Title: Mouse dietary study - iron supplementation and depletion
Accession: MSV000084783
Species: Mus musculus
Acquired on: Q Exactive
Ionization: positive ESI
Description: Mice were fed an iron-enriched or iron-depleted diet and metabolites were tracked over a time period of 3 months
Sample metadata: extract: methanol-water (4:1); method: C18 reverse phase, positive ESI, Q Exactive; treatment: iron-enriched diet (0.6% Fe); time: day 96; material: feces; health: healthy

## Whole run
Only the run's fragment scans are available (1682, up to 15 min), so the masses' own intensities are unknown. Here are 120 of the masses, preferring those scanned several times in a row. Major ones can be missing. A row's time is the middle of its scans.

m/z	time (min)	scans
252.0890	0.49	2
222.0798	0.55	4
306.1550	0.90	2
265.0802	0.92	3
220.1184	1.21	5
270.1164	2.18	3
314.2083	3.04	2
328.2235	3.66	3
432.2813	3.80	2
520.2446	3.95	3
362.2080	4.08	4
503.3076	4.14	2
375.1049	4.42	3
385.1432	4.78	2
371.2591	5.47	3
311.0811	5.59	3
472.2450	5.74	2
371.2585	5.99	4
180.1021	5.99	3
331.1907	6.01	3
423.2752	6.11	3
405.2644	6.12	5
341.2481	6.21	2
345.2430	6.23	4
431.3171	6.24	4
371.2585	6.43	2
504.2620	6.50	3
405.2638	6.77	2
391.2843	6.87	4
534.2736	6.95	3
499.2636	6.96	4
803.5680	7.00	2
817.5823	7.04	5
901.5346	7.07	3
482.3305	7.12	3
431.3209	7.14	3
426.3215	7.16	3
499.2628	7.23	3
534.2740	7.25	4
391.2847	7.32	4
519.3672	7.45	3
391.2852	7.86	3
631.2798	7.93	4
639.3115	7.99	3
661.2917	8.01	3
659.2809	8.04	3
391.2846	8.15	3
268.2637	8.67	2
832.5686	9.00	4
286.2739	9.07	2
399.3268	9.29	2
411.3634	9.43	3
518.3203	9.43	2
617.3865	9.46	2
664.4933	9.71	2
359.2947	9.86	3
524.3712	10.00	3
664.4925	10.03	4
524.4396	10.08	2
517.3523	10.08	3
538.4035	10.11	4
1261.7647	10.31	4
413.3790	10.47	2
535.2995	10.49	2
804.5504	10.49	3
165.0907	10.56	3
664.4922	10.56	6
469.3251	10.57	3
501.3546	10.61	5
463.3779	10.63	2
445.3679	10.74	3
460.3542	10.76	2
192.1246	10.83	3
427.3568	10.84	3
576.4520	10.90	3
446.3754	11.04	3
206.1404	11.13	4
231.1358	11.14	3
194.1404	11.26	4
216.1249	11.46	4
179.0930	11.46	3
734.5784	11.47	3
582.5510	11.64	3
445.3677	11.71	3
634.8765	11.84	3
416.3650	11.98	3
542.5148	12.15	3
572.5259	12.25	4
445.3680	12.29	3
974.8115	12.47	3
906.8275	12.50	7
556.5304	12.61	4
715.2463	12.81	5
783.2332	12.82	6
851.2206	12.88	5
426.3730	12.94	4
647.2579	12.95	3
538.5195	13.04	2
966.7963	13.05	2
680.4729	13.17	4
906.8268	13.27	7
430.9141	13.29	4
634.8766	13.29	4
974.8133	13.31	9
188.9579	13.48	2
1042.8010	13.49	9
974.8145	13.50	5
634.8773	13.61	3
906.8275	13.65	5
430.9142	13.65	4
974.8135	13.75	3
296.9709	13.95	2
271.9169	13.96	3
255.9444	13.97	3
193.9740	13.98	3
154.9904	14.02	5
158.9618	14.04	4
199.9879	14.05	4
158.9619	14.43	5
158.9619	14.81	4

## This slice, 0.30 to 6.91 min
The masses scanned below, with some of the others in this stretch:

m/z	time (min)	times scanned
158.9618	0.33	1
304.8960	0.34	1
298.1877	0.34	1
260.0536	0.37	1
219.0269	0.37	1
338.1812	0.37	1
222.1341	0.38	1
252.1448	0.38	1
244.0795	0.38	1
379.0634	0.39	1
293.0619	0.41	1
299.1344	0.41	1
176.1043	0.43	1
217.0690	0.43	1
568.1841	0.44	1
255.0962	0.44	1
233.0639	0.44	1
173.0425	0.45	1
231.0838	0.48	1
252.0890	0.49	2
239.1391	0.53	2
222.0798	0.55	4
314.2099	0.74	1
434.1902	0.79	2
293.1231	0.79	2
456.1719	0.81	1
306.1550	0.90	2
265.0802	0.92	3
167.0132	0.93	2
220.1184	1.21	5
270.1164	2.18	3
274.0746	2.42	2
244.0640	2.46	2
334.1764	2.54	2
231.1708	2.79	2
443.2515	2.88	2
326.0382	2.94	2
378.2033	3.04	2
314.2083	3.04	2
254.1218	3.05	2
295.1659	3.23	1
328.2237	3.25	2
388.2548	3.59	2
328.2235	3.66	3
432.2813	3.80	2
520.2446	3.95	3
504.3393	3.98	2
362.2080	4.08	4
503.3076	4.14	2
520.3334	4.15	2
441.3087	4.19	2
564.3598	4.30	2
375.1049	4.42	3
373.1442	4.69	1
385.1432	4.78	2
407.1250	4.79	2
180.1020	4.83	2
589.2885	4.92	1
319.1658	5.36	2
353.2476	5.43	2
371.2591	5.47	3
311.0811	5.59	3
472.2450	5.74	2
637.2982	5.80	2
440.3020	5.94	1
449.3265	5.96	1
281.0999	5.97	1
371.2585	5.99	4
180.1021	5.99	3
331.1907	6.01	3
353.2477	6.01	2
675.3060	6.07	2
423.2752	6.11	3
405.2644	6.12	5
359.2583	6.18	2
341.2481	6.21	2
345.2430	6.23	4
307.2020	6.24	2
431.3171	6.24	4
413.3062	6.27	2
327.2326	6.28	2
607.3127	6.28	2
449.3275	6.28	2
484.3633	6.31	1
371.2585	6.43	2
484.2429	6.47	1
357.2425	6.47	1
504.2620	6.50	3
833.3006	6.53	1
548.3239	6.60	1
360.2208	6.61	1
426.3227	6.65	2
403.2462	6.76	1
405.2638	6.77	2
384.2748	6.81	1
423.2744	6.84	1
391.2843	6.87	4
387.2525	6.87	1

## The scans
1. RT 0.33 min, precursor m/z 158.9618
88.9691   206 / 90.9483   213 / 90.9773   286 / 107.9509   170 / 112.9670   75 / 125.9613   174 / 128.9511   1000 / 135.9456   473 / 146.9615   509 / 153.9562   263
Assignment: Likely salt cluster ion.

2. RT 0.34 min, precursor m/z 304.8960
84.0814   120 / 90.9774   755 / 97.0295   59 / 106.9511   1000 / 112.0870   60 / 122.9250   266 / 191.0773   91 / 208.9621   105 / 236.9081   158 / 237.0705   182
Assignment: Likely inorganic or metal-containing ion.

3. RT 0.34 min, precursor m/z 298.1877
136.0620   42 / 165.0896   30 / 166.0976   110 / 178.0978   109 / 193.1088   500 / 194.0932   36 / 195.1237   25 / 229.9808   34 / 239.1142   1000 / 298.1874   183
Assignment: Tentative composition C13H24N5O3+. Class: Carboxylic acids and derivatives.
Structure candidates for C13H24N5O3 [M]+, most likely first: 0.26 Diphthamide, C[N+](C)(C)C(CCc1nc(CC(N)C(=O)O)c[nH]1)C(N)=O | 0.74 other
Assigned peaks: 298.1874 = precursor | 239.1142 = C10H15N4O3+ loss of C3H9N | 193.1088 = C9H13N4O+ loss of C4H11NO2 | 178.0978 = C9H12N3O+ loss of C4H12N2O2 | 166.0976 = C8H12N3O+ loss of C5H12N2O2 | 136.0620 = C5H6N5+ loss of C8H18O3

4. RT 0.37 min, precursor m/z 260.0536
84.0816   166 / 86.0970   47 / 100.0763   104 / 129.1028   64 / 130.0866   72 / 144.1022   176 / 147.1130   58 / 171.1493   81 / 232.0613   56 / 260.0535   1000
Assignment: By mass alone: 100.0763 C5H10NO+. Ranked ion formulas (unconfirmed): C9H14N3O2S2+, score 0.13. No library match.

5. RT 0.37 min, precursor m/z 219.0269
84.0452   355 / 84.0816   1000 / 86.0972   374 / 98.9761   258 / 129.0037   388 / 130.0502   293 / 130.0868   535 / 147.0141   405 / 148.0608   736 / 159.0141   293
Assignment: By mass alone: 130.0502 C5H8NO3+, 84.0452 C4H6NO+. Formula: undetermined. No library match.

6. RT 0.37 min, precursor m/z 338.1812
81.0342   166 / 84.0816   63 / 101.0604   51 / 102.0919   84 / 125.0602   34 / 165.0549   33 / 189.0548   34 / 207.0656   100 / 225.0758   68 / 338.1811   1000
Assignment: By mass alone: 125.0602 C7H9O2+, 102.0919 C5H12NO+, 101.0604 C5H9O2+, 84.0816 C5H10N+, 81.0342 C5H5O+. Formula: undetermined. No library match.

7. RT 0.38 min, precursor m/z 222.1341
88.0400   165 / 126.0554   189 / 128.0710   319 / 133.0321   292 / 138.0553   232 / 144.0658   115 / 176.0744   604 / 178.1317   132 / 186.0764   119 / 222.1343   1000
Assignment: By mass alone: 88.0400 C3H6NO2+. Formula: undetermined. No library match.

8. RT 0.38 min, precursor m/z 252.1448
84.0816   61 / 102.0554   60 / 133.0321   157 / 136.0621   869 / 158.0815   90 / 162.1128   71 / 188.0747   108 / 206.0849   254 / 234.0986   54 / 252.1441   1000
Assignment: By mass alone: 136.0621 C5H6N5+, 102.0554 C4H8NO2+, 84.0816 C5H10N+. Formula: undetermined. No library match.

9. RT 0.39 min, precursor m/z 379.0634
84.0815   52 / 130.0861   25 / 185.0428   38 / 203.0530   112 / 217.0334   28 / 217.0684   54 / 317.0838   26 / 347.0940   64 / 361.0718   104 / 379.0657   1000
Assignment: By mass alone: 84.0815 C5H10N+. Formula: undetermined. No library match.

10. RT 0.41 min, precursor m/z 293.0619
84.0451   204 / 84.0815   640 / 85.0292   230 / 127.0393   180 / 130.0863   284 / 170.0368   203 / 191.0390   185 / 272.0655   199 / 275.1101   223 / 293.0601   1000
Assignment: By mass alone: 127.0393 C6H7O3+, 85.0292 C4H5O2+, 84.0815 C5H10N+, 84.0451 C4H6NO+. Formula: undetermined. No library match.

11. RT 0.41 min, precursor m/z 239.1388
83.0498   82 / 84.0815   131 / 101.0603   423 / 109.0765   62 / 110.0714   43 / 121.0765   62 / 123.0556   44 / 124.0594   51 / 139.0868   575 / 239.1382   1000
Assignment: Ranked ion formulas (unconfirmed): C12H19N2O3+, score 0.53. The first would be C12H18N2O3 as [M+H]+. Under C12H19N2O3+: fragments: 139.0868 C7H11N2O+, 123.0556 C6H7N2O+, 121.0765 C7H9N2+, 109.0765 C6H9N2+, 101.0603 C5H9O2+, 84.0815 C5H10N+, 83.0498 C5H7O+. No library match.

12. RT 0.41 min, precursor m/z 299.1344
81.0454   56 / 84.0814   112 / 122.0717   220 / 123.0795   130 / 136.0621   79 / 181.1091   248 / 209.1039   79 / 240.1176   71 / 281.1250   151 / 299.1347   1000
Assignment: Mass differences fit H2O to 281.1250. Ranked ion formulas (unconfirmed): C12H19N4O5+, score 0.59. The first would be C12H18N4O5 as [M+H]+. Under C12H19N4O5+: fragments: 281.1250 C12H17N4O4+, 209.1039 C9H13N4O2+, 181.1091 C8H13N4O+, 122.0717 C6H8N3+, 84.0814 C5H10N+, 81.0454 C4H5N2+. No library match.

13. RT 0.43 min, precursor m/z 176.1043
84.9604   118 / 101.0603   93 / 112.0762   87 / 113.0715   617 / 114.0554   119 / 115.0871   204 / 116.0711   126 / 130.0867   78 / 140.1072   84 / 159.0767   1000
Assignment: Likely Citrulline, NC(=O)NCCCC(N)C(=O)O (C6H13N3O3, [M+H]+). Class: Carboxylic acids and derivatives.
Structure candidates for C6H13N3O3 [M+H]+, most likely first: 0.88 Citrulline, NC(=O)NCCCC(N)C(=O)O | 0.12 other
Assigned peaks: 159.0767 = C6H11N2O3+ loss of NH3 | 116.0711 = C5H10NO2+ (*CCCC(N)C(=O)O) | 115.0871 = C5H11N2O+ loss of CH3NO2 | 114.0554 = C5H8NO2+ loss of CH6N2O | 113.0715 = C5H9N2O+ loss of CH5NO2 | 101.0603 = C5H9O2+ loss of CH5N3O

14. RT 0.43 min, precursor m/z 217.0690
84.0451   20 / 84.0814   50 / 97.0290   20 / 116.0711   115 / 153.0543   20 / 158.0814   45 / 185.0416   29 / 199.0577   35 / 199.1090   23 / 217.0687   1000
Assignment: Mass differences fit CH2O2 + H2O to 153.0543. By mass alone: 84.0451 C4H6NO+. Formula: undetermined. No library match.

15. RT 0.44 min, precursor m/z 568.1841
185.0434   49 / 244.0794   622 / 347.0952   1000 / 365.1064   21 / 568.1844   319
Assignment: [M+Na]+ of C20H35NO16; probably Glycan Lacto-N-triaose, CC(=O)NC1C(OC2C(O)C(CO)OC(OC3C(CO)OC(O)C(O)C3O)C2O)OC(CO)C(O)C1O or a near isomer.
Assigned peaks: 568.1844 = precursor | 347.0952 = C12H20NaO10+ | 244.0794 = C8H15NNaO6+ | 185.0434 = C6H10NaO5+

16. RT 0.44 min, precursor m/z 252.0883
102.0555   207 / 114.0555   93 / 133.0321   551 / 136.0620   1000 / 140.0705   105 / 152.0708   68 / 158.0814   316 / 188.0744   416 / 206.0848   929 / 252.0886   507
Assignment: By mass alone: 114.0555 C5H8NO2+, 102.0555 C4H8NO2+. Formula: undetermined. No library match.

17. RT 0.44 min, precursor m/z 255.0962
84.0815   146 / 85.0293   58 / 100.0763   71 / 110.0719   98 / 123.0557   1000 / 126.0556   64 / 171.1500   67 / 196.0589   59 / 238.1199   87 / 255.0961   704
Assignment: By mass alone: 126.0556 C6H8NO2+, 123.0557 C6H7N2O+, 100.0763 C5H10NO+, 85.0293 C4H5O2+, 84.0815 C5H10N+. Formula: undetermined. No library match.

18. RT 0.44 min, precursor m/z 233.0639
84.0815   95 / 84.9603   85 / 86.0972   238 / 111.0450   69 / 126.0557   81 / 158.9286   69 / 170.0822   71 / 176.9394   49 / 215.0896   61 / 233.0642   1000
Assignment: By mass alone: 126.0557 C6H8NO2+. Formula: undetermined. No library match.

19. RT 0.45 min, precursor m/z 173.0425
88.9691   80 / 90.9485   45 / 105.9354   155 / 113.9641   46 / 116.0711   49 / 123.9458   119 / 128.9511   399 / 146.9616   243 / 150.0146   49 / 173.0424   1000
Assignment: Formula: undetermined. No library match.

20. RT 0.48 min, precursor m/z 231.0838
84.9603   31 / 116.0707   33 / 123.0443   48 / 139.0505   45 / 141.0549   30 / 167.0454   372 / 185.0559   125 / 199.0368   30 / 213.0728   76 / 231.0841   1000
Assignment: Tentative composition C8H16NaO6+. This spectrum alone may not be enough to confirm it.

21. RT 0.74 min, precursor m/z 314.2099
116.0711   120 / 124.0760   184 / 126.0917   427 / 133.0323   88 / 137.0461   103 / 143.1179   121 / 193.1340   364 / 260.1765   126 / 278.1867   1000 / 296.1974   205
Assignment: Tentative composition C15H28N3O4+.
Assigned peaks: 296.1974 = C15H26N3O3+ loss of H2O | 278.1867 = C15H24N3O2+ loss of 2 H2O | 260.1765 = C15H22N3O+ loss of 3 H2O | 193.1340 = C11H17N2O+ loss of C4H11NO3 | 143.1179 = C7H15N2O+ loss of C8H13NO3 | 126.0917 = C7H12NO+ loss of C8H16N2O3 | 124.0760 = C7H10NO+ loss of C8H18N2O3 | 116.0711 = C5H10NO2+ loss of C10H18N2O2

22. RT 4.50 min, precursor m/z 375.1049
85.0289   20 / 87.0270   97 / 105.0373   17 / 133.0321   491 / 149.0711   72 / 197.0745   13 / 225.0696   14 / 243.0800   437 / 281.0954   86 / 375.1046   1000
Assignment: Ranked ion formulas (unconfirmed): C15H23N2O5S2+, score 0.46. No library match.

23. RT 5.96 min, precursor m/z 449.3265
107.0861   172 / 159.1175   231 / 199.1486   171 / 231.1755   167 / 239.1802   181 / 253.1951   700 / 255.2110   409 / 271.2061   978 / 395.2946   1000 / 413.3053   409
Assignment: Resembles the [M+H-H2O]+ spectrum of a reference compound (CC(CCC(O)CCO)C1CCC2C3C(O)CC4CC(O)CCC4(C)C3CC(O)C12C, m/z 421.3312); the precursor differs by +CO. (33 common, 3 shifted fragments) Ion formula C27H45O5+. Treat the relationship as a lead only.
Assigned peaks: 413.3053 = C27H41O3+ loss of 2 H2O | 395.2946 = C27H39O2+ loss of 3 H2O | 271.2061 = C19H27O+ loss of C8H18O4 | 255.2110 = C19H27+ loss of C8H18O5 | 239.1802 = C18H23+ | 199.1486 = C15H19+ | 159.1175 = C12H15+ | 107.0861 = C8H11+

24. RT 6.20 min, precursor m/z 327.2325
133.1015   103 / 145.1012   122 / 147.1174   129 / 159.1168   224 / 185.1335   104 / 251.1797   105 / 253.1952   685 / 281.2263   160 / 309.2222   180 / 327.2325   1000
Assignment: Ion formula C22H31O2+; adduct and structure open.
Assigned peaks: 327.2325 = precursor | 309.2222 = C22H29O+ loss of H2O | 281.2263 = C21H29+ loss of CH2O2 | 253.1952 = C19H25+ loss of C3H6O2 | 251.1797 = C19H23+ loss of C3H8O2 | 185.1335 = C14H17+ loss of C8H14O2 | 159.1168 = C12H15+ loss of C10H16O2 | 147.1174 = C11H15+ loss of C11H16O2 | 145.1012 = C11H13+ loss of C11H18O2 | 133.1015 = C10H13+ loss of C12H18O2

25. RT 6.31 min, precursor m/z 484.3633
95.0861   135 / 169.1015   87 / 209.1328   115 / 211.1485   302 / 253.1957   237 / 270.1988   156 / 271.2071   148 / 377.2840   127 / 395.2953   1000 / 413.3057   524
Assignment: Likely formula C27H46O6 ([M+NH4]+, ion C27H50NO6+). Class: Steroids and steroid derivatives.
Structure candidates for C27H46O6 [M+NH4]+, most likely first: 0.18 CC(CCCC(C)C1C(O)CC2C3C(O)CC4CC(O)CCC4(C)C3CC(O)C21C)C(=O)O | 0.08 CC(CCCC(C)C1CCC2C3C(O)CC4CC(O)C(O)CC4(C)C3CC(O)C12C)C(=O)O | 0.04 CC(CCCC(C)C1CCC2C3C(O)C(O)C4CC(O)CCC4(C)C3CC(O)C12C)C(=O)O | 0.03 CC(CCC(O)C(C)C1CCC2C3C(O)CC4CC(O)CCC4(C)C3CC(O)C12C)C(=O)O | 0.67 other
Assigned peaks: 413.3057 = C27H41O3+ | 395.2953 = C27H39O2+ | 253.1957 = C19H25+ | 211.1485 = C16H19+ | 209.1328 = C16H17+ | 169.1015 = C13H13+ | 95.0861 = C7H11+

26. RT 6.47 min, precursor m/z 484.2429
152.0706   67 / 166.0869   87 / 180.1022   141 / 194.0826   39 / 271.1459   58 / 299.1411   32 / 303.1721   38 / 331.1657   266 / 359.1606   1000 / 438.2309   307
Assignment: Likely formula C26H33N3O6 ([M+H]+, ion C26H34N3O6+). Class: Tetrapyrroles and derivatives.
Assigned peaks: 359.1606 = C19H23N2O5+ loss of C7H11NO | 331.1657 = C18H23N2O4+ loss of C8H11NO2 | 271.1459 = C16H19N2O2+ | 180.1022 = C10H14NO2+ | 166.0869 = C9H12NO2+ | 152.0706 = C8H10NO2+

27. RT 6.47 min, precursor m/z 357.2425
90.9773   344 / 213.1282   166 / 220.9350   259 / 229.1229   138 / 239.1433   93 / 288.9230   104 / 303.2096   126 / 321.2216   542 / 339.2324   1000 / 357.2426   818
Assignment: Ion formula C23H33O3+; adduct and structure open. Class: Steroids and steroid derivatives.
Assigned peaks: 357.2426 = precursor | 339.2324 = C23H31O2+ loss of H2O | 321.2216 = C23H29O+ loss of 2 H2O | 239.1433 = C17H19O+ loss of C6H14O2 | 229.1229 = C15H17O2+ loss of C8H16O | 213.1282 = C15H17O+ loss of C8H16O2

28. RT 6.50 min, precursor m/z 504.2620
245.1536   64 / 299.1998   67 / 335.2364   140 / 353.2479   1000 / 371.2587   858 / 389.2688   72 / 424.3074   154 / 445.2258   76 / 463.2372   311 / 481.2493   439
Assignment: Tentative composition C24H42NO8S+. A better scan would help confirm this.

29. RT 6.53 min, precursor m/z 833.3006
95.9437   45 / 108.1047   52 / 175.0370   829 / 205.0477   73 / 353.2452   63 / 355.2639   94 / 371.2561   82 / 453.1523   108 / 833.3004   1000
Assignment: Likely formula C42H50O16 ([M+Na]+, ion C42H50NaO16+).
Structure candidates for C42H50O16 [M+Na]+, most likely first: 0.22 COc1cc(C(O)C(CO)Oc2c(OC)cc(C3OCC4C(c5cc(OC)c(OC(CO)C(O)c6ccc(O)c(OC)c6)c(OC)c5)OCC34)cc2OC)ccc1O | 0.06 COc1cc(C(O)C(CO)Oc2ccc(C(O)C(CO)Oc3c(OC)cc(C4OCC5C(c6cc(OC)c(O)c(OC)c6)OCC45)cc3OC)cc2OC)ccc1O | 0.05 COc1cc(C(O)C(CO)Oc2c(OC)cc(C(O)C(CO)Oc3c(OC)cc(C4Oc5c(OC)cc(C=CCO)cc5C4CO)cc3OC)cc2OC)ccc1O | 0.04 COc1cc(C(O)C(CO)Oc2c(OC)cc(C3OCC4C(c5cc(OC)c(OC(CO)C(O)c6cccc(O)c6OC)c(OC)c5)OCC34)cc2OC)ccc1O | 0.63 other
Assigned peaks: 833.3004 = precursor | 453.1523 = C23H26NaO8+ | 371.2561 = C22H36NaO3+ | 355.2639 = C24H35O2+ | 353.2452 = C22H34NaO2+ | 205.0477 = C9H10NaO4+ | 175.0370 = C8H8NaO3+

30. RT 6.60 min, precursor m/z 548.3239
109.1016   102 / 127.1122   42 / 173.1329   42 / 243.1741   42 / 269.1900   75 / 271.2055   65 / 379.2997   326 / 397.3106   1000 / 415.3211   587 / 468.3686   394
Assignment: Ion formula C27H50NO8S+; adduct and structure open.

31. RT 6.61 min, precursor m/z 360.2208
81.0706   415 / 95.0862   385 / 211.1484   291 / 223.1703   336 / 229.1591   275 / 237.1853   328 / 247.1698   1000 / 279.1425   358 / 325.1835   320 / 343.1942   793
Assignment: Tentative composition C18H34NO4S+.
Assigned peaks: 343.1942 = C18H31O4S+ loss of NH3 | 325.1835 = C18H29O3S+ loss of H2O + NH3 | 279.1425 = C16H23O2S+ | 247.1698 = C16H23O2+ | 237.1853 = C15H25O2+ loss of C3H9NO2S | 229.1591 = C16H21O+ | 223.1703 = C14H23O2+ loss of C4H11NO2S | 211.1484 = C16H19+ | 95.0862 = C7H11+ | 81.0706 = C6H9+

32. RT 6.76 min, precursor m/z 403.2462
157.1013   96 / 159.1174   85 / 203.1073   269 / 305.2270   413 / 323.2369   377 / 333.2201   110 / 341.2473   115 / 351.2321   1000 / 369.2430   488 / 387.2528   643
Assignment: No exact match. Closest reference: 3a-7,12-diketo-cholanic-acid, CC(CCC(=O)O)C1CCC2C3C(=O)CC4CC(O)CCC4(C)C3CC(=O)C12C ([M+H]+ 405.2636), shifted by -2.0157 (-H2). (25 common, 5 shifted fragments) Likely C24H34O5, observed as [M+H]+. Treat the relationship as a lead only.
Assigned peaks: 341.2473 = C23H33O2+ loss of CH2O3 | 323.2369 = C23H31O+ loss of CH4O4 | 305.2270 = C23H29+ | 159.1174 = C12H15+ | 157.1013 = C12H13+

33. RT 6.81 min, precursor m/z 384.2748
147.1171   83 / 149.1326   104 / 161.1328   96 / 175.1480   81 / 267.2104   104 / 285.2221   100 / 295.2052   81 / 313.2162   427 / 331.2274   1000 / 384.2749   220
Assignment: Likely formula C21H34O5 ([M+NH4]+, ion C21H38NO5+).
Assigned peaks: 384.2749 = precursor | 331.2274 = C21H31O3+ loss of 2 H2O + NH3 | 313.2162 = C21H29O2+ | 295.2052 = C21H27O+ | 285.2221 = C20H29O+ | 267.2104 = C20H27+ | 175.1480 = C13H19+ | 161.1328 = C12H17+ | 149.1326 = C11H17+ | 147.1171 = C11H15+

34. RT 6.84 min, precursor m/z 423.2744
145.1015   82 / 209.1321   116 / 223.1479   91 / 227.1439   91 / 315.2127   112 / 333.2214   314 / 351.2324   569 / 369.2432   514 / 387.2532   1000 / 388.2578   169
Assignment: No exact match. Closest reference: 2b-Hydroxycholate, CC(CCC(=O)O)C1CCC2C3C(O)CC4CC(O)C(O)CC4(C)C3CC(O)C12C ([M+H]+ 425.2898), shifted by -2.0157 (-H2). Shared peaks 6, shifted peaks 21. Ion C24H39O6+, neutral C24H38O6. The scaffold is a hypothesis.
Assigned peaks: 387.2532 = C24H35O4+ loss of 2 H2O | 369.2432 = C24H33O3+ loss of 3 H2O | 351.2324 = C24H31O2+ | 333.2214 = C24H29O+ | 227.1439 = C16H19O+ | 223.1479 = C17H19+ | 145.1015 = C11H13+

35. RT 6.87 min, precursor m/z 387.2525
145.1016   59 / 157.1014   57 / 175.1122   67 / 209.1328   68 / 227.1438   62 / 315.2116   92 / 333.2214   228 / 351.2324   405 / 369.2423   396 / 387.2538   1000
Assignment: Appears at about the same time as scan 34, and together they fit one molecule, C24H38O6, as [M+H]+ there and [M+H-2H2O]+ here. The ion is then C24H35O4+.
Assigned peaks: 387.2538 = precursor | 369.2423 = C24H33O3+ loss of H2O | 351.2324 = C24H31O2+ loss of 2 H2O | 333.2214 = C24H29O+ loss of 3 H2O | 315.2116 = C24H27+ | 227.1438 = C16H19O+ loss of C8H16O3 | 209.1328 = C16H17+ loss of C8H18O4 | 175.1122 = C12H15O+ | 157.1014 = C12H13+ | 145.1016 = C11H13+

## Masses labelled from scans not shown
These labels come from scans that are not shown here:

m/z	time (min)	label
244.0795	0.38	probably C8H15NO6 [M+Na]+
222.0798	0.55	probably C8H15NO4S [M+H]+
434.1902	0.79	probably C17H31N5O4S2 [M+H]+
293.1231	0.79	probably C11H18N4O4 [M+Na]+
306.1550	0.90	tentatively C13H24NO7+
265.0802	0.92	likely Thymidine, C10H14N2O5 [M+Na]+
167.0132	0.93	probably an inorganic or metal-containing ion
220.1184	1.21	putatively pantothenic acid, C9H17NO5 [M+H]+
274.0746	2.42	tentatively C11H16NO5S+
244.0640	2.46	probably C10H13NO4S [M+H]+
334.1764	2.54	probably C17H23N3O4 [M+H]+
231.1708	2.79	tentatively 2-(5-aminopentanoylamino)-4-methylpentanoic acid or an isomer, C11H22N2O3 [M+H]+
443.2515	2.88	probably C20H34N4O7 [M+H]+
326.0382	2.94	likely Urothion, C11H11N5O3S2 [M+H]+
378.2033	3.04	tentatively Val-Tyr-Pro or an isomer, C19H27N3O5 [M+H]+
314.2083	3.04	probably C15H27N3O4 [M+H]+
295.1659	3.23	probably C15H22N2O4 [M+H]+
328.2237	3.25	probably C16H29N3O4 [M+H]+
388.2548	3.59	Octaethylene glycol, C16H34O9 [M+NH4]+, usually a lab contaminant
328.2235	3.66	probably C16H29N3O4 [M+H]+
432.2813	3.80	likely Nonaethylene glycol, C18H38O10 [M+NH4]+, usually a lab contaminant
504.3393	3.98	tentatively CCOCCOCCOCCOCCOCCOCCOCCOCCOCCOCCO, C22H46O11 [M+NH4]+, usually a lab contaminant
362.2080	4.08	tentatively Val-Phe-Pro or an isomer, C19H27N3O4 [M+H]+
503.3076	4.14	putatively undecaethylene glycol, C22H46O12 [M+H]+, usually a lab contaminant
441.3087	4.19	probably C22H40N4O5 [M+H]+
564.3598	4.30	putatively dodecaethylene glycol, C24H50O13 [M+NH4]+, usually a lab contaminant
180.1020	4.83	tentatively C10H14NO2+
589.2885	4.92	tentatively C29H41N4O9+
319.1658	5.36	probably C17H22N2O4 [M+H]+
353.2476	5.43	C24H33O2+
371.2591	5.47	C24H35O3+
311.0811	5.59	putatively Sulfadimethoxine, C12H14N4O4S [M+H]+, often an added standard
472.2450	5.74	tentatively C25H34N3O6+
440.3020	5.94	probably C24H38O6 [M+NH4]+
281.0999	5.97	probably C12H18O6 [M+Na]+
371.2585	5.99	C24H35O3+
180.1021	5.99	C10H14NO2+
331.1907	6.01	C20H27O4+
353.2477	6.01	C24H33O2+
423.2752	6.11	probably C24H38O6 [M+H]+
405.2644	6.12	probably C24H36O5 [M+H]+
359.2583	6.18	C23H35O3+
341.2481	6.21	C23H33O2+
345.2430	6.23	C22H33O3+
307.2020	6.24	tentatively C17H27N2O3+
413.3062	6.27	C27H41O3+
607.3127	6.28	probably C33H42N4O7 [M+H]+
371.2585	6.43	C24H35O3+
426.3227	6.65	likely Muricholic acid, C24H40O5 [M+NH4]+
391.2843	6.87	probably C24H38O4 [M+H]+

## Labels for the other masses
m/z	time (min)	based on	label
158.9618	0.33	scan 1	probably a salt cluster ion
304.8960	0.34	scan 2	probably an inorganic or metal-containing ion
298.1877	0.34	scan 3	tentatively C13H24N5O3+
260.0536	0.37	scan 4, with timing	probably [M+K]+ of the molecule that gives 244.0795 (C8H15NO6)
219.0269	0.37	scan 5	not assigned
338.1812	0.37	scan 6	not assigned
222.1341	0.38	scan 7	not assigned
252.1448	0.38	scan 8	not assigned
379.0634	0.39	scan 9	not assigned
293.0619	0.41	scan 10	not assigned
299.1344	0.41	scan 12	not assigned
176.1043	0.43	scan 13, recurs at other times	likely Citrulline, C6H13N3O3 [M+H]+ (perhaps background, or a peak's tail)
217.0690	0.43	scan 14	not assigned
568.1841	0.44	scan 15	likely Glycan Lacto-N-triaose or an isomer, C20H35NO16 [M+Na]+
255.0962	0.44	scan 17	not assigned
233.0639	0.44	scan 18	not assigned
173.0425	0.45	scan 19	not assigned
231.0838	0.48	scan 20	tentatively C8H16NaO6+
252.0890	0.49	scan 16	not assigned
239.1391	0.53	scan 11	not assigned
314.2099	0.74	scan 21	tentatively C15H28N3O4+
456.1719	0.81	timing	probably [M+Na]+ of the molecule that gives 434.1902 (C17H31N5O4S2)
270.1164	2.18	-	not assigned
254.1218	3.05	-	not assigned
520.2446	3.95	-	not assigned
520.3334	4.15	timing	probably [M+NH4]+ of the molecule that gives 503.3076 (putatively undecaethylene glycol), usually a lab contaminant
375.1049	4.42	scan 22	not assigned
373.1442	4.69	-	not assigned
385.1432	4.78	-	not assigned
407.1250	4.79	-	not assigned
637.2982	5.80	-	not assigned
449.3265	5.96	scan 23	C27H45O5+
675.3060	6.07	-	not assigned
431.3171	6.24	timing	probably [M+H-2H2O]+ of the molecule that gives 484.3633 (C27H46O6)
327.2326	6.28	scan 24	C22H31O2+
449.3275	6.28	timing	probably [M+H-H2O]+ of the molecule that gives 484.3633 (C27H46O6)
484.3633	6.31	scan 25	probably C27H46O6 [M+NH4]+
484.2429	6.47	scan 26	probably C26H33N3O6 [M+H]+
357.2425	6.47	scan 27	C23H33O3+
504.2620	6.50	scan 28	tentatively C24H42NO8S+
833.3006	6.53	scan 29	probably C42H50O16 [M+Na]+
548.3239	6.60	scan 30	probably C27H50NO8S+
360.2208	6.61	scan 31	tentatively C18H34NO4S+
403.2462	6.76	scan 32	probably C24H34O5 [M+H]+
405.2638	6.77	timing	probably [M+H-H2O]+ of the molecule that gives 423.2744 (C24H38O6)
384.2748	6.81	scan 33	probably C21H34O5 [M+NH4]+
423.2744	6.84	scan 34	probably C24H38O6 [M+H]+
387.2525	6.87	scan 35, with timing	probably [M+H-2H2O]+ of the molecule that gives 423.2744 (C24H38O6)

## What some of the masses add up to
- At 0.38 min, 2 masses probably come from one molecule, C8H15NO6: 244.0795 [M+Na]+ and 260.0536 [M+K]+.
- At 0.79 min, 2 masses probably come from one molecule, C17H31N5O4S2: 434.1902 [M+H]+ and 456.1719 [M+Na]+.
- At 4.14 min, 2 masses probably come from one molecule, putatively undecaethylene glycol (C22H46O12), usually a lab contaminant: 503.3076 [M+H]+ and 520.3334 [M+NH4]+.
- At 6.31 min, 3 masses probably come from one molecule, C27H46O6: 484.3633 [M+NH4]+, 449.3275 [M+H-H2O]+ and 431.3171 [M+H-2H2O]+.
- At 6.84 min, 3 masses probably come from one molecule, C24H38O6: 423.2744 [M+H]+, 405.2638 [M+H-H2O]+ and 387.2525 [M+H-2H2O]+.